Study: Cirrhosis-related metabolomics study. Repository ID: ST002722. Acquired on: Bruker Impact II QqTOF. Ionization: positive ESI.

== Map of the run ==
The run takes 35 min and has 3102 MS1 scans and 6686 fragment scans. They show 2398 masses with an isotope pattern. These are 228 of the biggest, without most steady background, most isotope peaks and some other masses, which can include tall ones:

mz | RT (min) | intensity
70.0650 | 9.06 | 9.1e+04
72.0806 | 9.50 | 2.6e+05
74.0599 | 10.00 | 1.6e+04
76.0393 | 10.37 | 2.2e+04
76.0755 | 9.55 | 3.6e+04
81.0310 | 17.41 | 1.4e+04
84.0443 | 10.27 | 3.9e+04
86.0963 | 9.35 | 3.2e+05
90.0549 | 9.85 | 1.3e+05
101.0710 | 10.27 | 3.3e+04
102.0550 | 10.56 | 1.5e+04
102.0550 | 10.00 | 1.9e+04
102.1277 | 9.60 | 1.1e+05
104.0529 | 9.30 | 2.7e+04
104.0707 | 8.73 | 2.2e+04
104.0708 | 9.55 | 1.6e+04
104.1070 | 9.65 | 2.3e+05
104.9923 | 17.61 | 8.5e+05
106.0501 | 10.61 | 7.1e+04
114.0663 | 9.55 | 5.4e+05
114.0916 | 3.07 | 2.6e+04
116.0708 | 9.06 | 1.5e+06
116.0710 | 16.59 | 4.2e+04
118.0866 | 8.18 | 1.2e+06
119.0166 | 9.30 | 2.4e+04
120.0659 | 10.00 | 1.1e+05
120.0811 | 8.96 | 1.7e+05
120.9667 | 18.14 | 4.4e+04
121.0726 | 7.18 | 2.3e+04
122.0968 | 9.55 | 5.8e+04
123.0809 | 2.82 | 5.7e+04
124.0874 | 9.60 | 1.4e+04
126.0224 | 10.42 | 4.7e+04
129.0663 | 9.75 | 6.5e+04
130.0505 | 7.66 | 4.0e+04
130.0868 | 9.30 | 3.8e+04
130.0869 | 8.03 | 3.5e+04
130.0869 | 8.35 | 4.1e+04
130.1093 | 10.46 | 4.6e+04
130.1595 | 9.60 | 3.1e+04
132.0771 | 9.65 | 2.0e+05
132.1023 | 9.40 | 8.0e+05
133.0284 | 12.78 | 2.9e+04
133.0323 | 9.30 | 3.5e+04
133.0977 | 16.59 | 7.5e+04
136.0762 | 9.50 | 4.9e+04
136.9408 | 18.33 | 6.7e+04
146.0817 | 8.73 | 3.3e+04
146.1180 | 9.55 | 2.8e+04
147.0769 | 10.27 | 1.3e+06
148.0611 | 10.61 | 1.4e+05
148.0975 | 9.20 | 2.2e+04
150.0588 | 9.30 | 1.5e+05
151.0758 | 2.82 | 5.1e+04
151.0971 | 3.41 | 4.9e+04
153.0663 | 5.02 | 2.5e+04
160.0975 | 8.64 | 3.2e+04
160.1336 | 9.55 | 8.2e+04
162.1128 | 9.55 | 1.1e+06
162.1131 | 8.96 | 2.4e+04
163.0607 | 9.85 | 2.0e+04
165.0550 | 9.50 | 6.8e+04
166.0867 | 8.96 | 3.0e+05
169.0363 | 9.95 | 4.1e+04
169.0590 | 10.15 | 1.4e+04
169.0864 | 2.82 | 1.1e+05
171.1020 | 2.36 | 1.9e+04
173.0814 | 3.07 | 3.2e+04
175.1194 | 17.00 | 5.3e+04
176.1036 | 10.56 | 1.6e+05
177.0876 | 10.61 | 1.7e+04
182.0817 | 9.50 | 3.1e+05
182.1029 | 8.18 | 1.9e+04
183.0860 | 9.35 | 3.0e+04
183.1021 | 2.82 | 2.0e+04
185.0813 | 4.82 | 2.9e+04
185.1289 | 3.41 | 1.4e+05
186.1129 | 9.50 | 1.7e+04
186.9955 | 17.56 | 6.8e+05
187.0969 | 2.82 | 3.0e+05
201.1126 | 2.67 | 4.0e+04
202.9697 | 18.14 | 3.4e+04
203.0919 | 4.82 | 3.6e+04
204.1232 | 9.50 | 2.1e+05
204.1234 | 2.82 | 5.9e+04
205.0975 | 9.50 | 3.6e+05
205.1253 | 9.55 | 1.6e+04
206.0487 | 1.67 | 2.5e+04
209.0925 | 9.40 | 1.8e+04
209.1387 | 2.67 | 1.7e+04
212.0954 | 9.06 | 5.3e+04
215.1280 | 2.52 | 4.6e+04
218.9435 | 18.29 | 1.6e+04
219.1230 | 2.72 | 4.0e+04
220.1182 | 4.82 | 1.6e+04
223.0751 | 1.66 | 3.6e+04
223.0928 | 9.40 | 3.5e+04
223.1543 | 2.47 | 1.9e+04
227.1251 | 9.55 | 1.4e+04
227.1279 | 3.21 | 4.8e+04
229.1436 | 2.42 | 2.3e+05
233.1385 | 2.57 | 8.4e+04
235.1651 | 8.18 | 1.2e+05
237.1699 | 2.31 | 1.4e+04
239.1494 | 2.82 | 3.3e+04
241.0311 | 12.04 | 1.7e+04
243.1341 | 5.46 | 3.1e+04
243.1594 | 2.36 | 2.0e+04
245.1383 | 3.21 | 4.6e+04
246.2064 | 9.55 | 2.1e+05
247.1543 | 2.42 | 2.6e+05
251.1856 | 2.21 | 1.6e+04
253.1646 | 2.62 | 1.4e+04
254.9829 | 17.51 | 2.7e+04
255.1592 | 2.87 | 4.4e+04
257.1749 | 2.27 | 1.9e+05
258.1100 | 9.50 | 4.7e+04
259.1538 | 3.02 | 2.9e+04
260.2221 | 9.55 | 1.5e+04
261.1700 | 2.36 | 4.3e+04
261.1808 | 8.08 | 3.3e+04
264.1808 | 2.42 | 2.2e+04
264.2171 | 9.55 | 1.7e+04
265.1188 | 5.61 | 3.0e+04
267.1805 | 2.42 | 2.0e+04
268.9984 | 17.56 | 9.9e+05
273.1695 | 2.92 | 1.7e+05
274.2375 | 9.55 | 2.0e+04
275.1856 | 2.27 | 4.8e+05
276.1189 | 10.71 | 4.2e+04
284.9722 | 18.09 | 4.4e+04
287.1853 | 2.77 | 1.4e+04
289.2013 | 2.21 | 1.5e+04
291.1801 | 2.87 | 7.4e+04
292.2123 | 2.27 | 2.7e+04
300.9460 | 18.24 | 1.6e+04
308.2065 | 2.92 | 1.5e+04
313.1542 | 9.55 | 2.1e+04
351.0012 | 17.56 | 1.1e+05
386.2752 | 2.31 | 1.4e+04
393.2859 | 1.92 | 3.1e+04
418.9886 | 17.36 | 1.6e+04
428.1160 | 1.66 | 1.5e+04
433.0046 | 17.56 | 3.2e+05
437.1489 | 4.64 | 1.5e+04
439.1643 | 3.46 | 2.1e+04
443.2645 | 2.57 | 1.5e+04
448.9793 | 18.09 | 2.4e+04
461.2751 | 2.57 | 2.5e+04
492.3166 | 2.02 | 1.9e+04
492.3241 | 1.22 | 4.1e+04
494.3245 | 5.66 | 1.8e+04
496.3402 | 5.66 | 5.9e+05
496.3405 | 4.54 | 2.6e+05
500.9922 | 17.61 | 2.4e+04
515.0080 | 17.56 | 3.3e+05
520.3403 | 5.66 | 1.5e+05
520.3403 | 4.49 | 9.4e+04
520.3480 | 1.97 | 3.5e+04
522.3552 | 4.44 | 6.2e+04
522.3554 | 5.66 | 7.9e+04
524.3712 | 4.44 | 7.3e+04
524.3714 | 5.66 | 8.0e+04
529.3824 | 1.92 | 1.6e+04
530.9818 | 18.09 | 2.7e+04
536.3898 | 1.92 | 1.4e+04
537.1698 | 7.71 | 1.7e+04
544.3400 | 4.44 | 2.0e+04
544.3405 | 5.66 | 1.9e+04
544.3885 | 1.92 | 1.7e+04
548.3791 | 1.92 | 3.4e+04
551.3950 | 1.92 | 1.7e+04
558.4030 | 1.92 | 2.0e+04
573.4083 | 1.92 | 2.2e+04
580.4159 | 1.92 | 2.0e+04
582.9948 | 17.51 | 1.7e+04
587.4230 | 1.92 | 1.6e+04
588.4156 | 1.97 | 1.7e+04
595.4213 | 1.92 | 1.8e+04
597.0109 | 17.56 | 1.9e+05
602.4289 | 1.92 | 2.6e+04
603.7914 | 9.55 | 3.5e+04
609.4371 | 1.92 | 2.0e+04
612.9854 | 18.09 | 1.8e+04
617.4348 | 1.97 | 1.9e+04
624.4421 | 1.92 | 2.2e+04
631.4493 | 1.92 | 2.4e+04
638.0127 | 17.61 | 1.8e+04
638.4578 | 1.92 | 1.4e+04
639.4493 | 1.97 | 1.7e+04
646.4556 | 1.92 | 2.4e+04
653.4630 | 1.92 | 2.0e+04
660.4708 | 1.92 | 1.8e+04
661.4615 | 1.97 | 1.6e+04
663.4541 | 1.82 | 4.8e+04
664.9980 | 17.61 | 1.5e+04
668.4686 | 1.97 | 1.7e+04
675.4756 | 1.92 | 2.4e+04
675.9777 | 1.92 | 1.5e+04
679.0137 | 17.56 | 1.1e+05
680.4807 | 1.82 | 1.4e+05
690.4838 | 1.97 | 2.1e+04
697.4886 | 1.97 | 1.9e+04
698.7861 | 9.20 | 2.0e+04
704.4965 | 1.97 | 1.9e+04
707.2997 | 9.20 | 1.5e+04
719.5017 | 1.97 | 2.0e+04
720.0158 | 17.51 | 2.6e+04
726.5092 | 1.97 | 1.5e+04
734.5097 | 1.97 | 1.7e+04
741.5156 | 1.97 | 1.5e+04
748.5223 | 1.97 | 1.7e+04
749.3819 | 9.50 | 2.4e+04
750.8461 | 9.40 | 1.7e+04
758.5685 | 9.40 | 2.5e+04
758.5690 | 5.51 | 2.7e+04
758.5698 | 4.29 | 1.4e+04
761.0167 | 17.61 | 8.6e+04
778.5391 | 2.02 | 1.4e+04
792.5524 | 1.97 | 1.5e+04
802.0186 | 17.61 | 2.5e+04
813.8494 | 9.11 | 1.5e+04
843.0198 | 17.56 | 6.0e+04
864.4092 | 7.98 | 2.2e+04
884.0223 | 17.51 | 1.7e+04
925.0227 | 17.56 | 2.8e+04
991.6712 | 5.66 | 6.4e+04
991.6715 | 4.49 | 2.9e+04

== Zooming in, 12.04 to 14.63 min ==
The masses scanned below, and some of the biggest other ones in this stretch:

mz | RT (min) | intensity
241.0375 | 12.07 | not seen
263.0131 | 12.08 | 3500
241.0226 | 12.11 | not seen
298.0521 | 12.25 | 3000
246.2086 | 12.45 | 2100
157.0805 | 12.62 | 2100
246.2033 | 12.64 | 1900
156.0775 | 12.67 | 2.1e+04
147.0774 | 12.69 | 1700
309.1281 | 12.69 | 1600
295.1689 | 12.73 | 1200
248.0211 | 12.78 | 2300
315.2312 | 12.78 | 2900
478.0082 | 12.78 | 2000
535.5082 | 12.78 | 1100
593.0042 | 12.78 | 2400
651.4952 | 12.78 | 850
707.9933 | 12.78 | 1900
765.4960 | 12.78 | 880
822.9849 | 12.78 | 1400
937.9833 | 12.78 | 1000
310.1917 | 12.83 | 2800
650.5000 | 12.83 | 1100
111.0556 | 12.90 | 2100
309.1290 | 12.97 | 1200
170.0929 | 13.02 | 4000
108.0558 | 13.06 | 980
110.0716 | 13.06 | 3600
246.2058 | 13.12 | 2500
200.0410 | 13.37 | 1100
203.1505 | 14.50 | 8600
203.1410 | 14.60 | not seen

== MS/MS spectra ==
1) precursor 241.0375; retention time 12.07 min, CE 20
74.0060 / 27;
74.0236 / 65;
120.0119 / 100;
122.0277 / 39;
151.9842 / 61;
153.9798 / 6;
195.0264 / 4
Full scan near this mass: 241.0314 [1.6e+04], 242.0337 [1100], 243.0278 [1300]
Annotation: Formula only (level 4): C6H7F3N4OS, [M+H]+.

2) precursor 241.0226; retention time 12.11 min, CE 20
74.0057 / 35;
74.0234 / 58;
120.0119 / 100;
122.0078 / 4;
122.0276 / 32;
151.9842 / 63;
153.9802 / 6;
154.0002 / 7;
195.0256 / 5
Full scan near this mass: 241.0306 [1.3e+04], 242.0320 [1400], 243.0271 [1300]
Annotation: Ranked ion formulas (unconfirmed): C8H9N4OS2+ 0.11. By mass alone: 74.0234 C2H4NO2+.

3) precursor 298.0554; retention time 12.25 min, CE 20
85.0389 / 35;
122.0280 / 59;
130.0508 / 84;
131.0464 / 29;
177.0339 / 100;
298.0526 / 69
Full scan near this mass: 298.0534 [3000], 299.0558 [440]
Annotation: [M+H]+ of C8H15N3O5S2; probably Cystinylglycine, NC(CSSCC(N)C(=O)NCC(=O)O)C(=O)O or a near isomer. Estimated probability 0.81. Likely class: Carboxylic acids and derivatives.

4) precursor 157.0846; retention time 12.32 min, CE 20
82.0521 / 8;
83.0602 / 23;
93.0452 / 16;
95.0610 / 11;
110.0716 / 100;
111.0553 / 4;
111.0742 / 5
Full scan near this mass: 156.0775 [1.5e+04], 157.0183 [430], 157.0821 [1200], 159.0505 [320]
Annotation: Ranked ion formulas (unconfirmed): C8H13O3+ 0.14. By mass alone: 95.0610 C5H7N2+.

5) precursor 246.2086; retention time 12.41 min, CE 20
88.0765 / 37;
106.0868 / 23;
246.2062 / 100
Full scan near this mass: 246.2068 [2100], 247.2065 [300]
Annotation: Composition C13H28NO3+; not identified further. A better scan would help confirm this. Estimated probability 0.96.

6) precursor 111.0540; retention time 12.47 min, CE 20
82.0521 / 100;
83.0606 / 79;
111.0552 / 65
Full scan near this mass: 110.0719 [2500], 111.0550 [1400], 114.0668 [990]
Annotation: [M+H]+ of C5H6N2O, probably Imidazole-4-acetaldehyde, O=CCc1c[nH]cn1. Estimated probability 0.82. Likely class: Azoles.
Candidates for C5H6N2O [M+H]+, with the chance of each: 0.82 Imidazole-4-acetaldehyde, O=CCc1c[nH]cn1; 0.18 other

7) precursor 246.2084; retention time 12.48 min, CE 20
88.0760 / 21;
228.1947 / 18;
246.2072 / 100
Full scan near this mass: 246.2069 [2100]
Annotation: Ion C13H28NO3+, likely [M+H]+ of C13H27NO3; structure open. A better scan would help confirm this. Estimated probability 0.74.
Candidates, with the chance of each: 0.08 N-(1,3-dihydroxybutan-2-yl)nonanamide, CCCCCCCCC(=O)NC(CO)C(C)O as [M+H]+; 0.03 Tridecanoic acid, 13-oxo-, O=CCCCCCCCCCCCC(=O)O as [M+NH4]+; 0.89 other

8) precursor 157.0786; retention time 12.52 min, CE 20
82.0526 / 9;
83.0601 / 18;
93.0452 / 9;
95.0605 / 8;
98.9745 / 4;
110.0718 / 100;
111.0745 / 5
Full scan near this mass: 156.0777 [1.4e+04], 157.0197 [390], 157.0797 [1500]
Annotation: Best ion formula, uncertain: C6H10N3O2+. The selected precursor is its M+1 isotope peak. Estimated probability 0.68.

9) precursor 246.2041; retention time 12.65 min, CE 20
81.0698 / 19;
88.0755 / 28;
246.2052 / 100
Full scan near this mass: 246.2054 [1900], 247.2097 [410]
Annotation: Ion C13H28NO3+, likely [M+H]+ of C13H27NO3; structure open. A better scan would help confirm this. Estimated probability 0.82.

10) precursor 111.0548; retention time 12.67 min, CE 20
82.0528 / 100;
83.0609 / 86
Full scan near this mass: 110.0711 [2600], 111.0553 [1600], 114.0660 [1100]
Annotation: [M+H]+ of C5H6N2O, probably Imidazole-4-acetaldehyde, O=CCc1c[nH]cn1. Estimated probability 0.82. Likely class: Azoles.
Candidates for C5H6N2O [M+H]+, with the chance of each: 0.82 Imidazole-4-acetaldehyde, O=CCc1c[nH]cn1; 0.18 other

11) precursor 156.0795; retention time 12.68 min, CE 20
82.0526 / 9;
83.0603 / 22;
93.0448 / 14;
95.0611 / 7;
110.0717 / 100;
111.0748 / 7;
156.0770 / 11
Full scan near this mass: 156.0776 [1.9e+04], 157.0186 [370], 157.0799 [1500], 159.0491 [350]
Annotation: [M+H]+ of C6H9N3O2; a weak lead is histidine, NC(Cc1c[nH]cn1)C(=O)O or something close to it. Estimated probability 0.60. Likely class: Carboxylic acids and derivatives.
Candidates for C6H9N3O2 [M+H]+, with the chance of each: 0.30 histidine, NC(Cc1c[nH]cn1)C(=O)O; 0.04 3-Imidazolyl-alanine, NC(Cc1ncc[nH]1)C(=O)O; 0.66 other

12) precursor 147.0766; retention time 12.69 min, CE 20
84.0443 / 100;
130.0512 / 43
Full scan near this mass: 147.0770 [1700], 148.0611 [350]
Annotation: Ion C5H11N2O3+, likely [M+H]+ of C5H10N2O3; structure open. Estimated probability 0.86.
Candidates for C5H10N2O3 [M+H]+, with the chance of each: 0.44 Glutamine, NC(=O)CCC(N)C(=O)O; 0.56 other

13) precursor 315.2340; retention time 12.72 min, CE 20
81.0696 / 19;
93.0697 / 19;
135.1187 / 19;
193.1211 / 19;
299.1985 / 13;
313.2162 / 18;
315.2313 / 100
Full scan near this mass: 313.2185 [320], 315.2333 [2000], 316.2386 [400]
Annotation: [M+H]+ of C21H30O2; a weak lead is Cannabidiol, C=C(C)C1CCC(C)=CC1c1c(O)cc(CCCCC)cc1O or something close to it. A better scan would help confirm this. Estimated probability 0.56.
Candidates for C21H30O2 [M+H]+, with the chance of each: 0.15 delta-8-tetrahydrocannabinol, CCCCCc1cc(O)c2c(c1)OC(C)(C)C1CC=C(C)CC21; 0.15 Cannabidiol, C=C(C)C1CCC(C)=CC1c1c(O)cc(CCCCC)cc1O; 0.04 Abnormal cannabidiol, C=C(C)C1CCC(C)=CC1c1c(O)cc(O)cc1CCCCC; 0.66 other

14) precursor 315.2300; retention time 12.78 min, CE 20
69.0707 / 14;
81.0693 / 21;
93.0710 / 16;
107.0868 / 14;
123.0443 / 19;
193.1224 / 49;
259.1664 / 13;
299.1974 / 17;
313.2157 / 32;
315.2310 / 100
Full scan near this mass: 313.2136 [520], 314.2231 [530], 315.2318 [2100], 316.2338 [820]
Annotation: Ion C21H31O2+, likely [M+H]+ of C21H30O2; structure open. Estimated probability 0.89.

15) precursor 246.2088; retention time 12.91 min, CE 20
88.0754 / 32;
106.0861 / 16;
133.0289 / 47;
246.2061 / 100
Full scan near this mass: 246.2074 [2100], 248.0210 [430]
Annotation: Best ion formula, uncertain: C13H28NO3+. A better scan would help confirm this. Estimated probability 0.88.

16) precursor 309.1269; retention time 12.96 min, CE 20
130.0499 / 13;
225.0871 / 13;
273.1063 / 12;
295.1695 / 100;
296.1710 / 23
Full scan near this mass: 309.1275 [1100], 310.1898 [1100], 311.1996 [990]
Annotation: Best ion formula, uncertain: C11H21N2O8+. A better scan would help confirm this. Some main peaks are unassigned, so the spectrum may be mixed.

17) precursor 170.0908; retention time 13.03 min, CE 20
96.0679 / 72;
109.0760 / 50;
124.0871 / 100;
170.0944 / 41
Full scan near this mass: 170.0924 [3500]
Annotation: Ion C7H12N3O2+, likely [M+H]+ of C7H11N3O2; structure open. Estimated probability 0.93. Likely class: Carboxylic acids and derivatives. A better scan would help confirm this.
Candidates for C7H11N3O2 [M+H]+, with the chance of each: 0.36 1-Methyl-L-histidine, Cn1cnc(CC(N)C(=O)O)c1; 0.26 3-methylhistidine, Cn1cncc1CC(N)C(=O)O; 0.38 other

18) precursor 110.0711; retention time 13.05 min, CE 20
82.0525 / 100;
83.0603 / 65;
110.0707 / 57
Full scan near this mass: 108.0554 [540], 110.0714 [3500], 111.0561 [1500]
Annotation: Composition C5H8N3+; not identified further. Possibly formed in the source. Estimated probability 0.96.

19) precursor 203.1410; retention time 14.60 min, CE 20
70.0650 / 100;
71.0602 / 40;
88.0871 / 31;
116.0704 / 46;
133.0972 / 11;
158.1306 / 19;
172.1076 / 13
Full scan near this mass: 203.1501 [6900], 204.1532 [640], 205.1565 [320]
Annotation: Assigned product ions: 133.0972 C5H13N2O2+, 116.0704 C5H10NO2+, 71.0602 C3H7N2+, 70.0650 C4H8N+. Level 3: C9H18N2O3 | [M+H]+ | CC(=O)NCCCCNC(C)C(=O)O or isomer

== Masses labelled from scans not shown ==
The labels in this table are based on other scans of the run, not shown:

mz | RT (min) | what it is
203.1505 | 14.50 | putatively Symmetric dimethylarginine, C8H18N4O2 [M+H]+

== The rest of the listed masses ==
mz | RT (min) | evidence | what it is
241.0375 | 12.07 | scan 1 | probably C6H7F3N4OS [M+H]+ (not in the survey scan, so doubtful)
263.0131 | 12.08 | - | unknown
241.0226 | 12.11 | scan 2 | unknown
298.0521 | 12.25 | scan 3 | likely Cystinylglycine or an isomer, C8H15N3O5S2 [M+H]+
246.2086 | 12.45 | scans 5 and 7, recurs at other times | probably C13H27NO3 [M+H]+ (perhaps background, or a peak's tail)
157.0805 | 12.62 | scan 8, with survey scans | probably an isotope peak of 156.0774
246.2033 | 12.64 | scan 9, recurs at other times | probably C13H27NO3 [M+H]+ (perhaps background, or a peak's tail)
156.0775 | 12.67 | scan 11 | tentatively histidine or an isomer, C6H9N3O2 [M+H]+
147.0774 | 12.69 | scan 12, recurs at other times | probably C5H10N2O3 [M+H]+ (perhaps background, or a peak's tail)
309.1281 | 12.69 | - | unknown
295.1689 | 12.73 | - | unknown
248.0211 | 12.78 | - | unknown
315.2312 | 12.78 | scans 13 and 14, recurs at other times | tentatively Cannabidiol or an isomer, C21H30O2 [M+H]+ (perhaps background, or a peak's tail)
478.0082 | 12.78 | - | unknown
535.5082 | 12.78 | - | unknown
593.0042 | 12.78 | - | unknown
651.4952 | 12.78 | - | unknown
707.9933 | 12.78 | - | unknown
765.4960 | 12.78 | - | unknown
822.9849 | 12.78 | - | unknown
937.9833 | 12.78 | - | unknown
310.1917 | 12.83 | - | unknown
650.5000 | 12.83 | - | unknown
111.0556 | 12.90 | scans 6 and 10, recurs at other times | likely Imidazole-4-acetaldehyde, C5H6N2O [M+H]+ (perhaps background, or a peak's tail)
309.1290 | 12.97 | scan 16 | tentatively C11H21N2O8+ (the spectrum may be mixed)
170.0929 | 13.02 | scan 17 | probably C7H11N3O2 [M+H]+
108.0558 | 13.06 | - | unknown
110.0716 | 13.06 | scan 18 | probably C5H8N3+
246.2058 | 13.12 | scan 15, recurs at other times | tentatively C13H28NO3+ (perhaps background, or a peak's tail)
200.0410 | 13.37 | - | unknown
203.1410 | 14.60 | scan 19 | tentatively CC(=O)NCCCCNC(C)C(=O)O or an isomer, C9H18N2O3 [M+H]+ (not in the survey scan, so doubtful)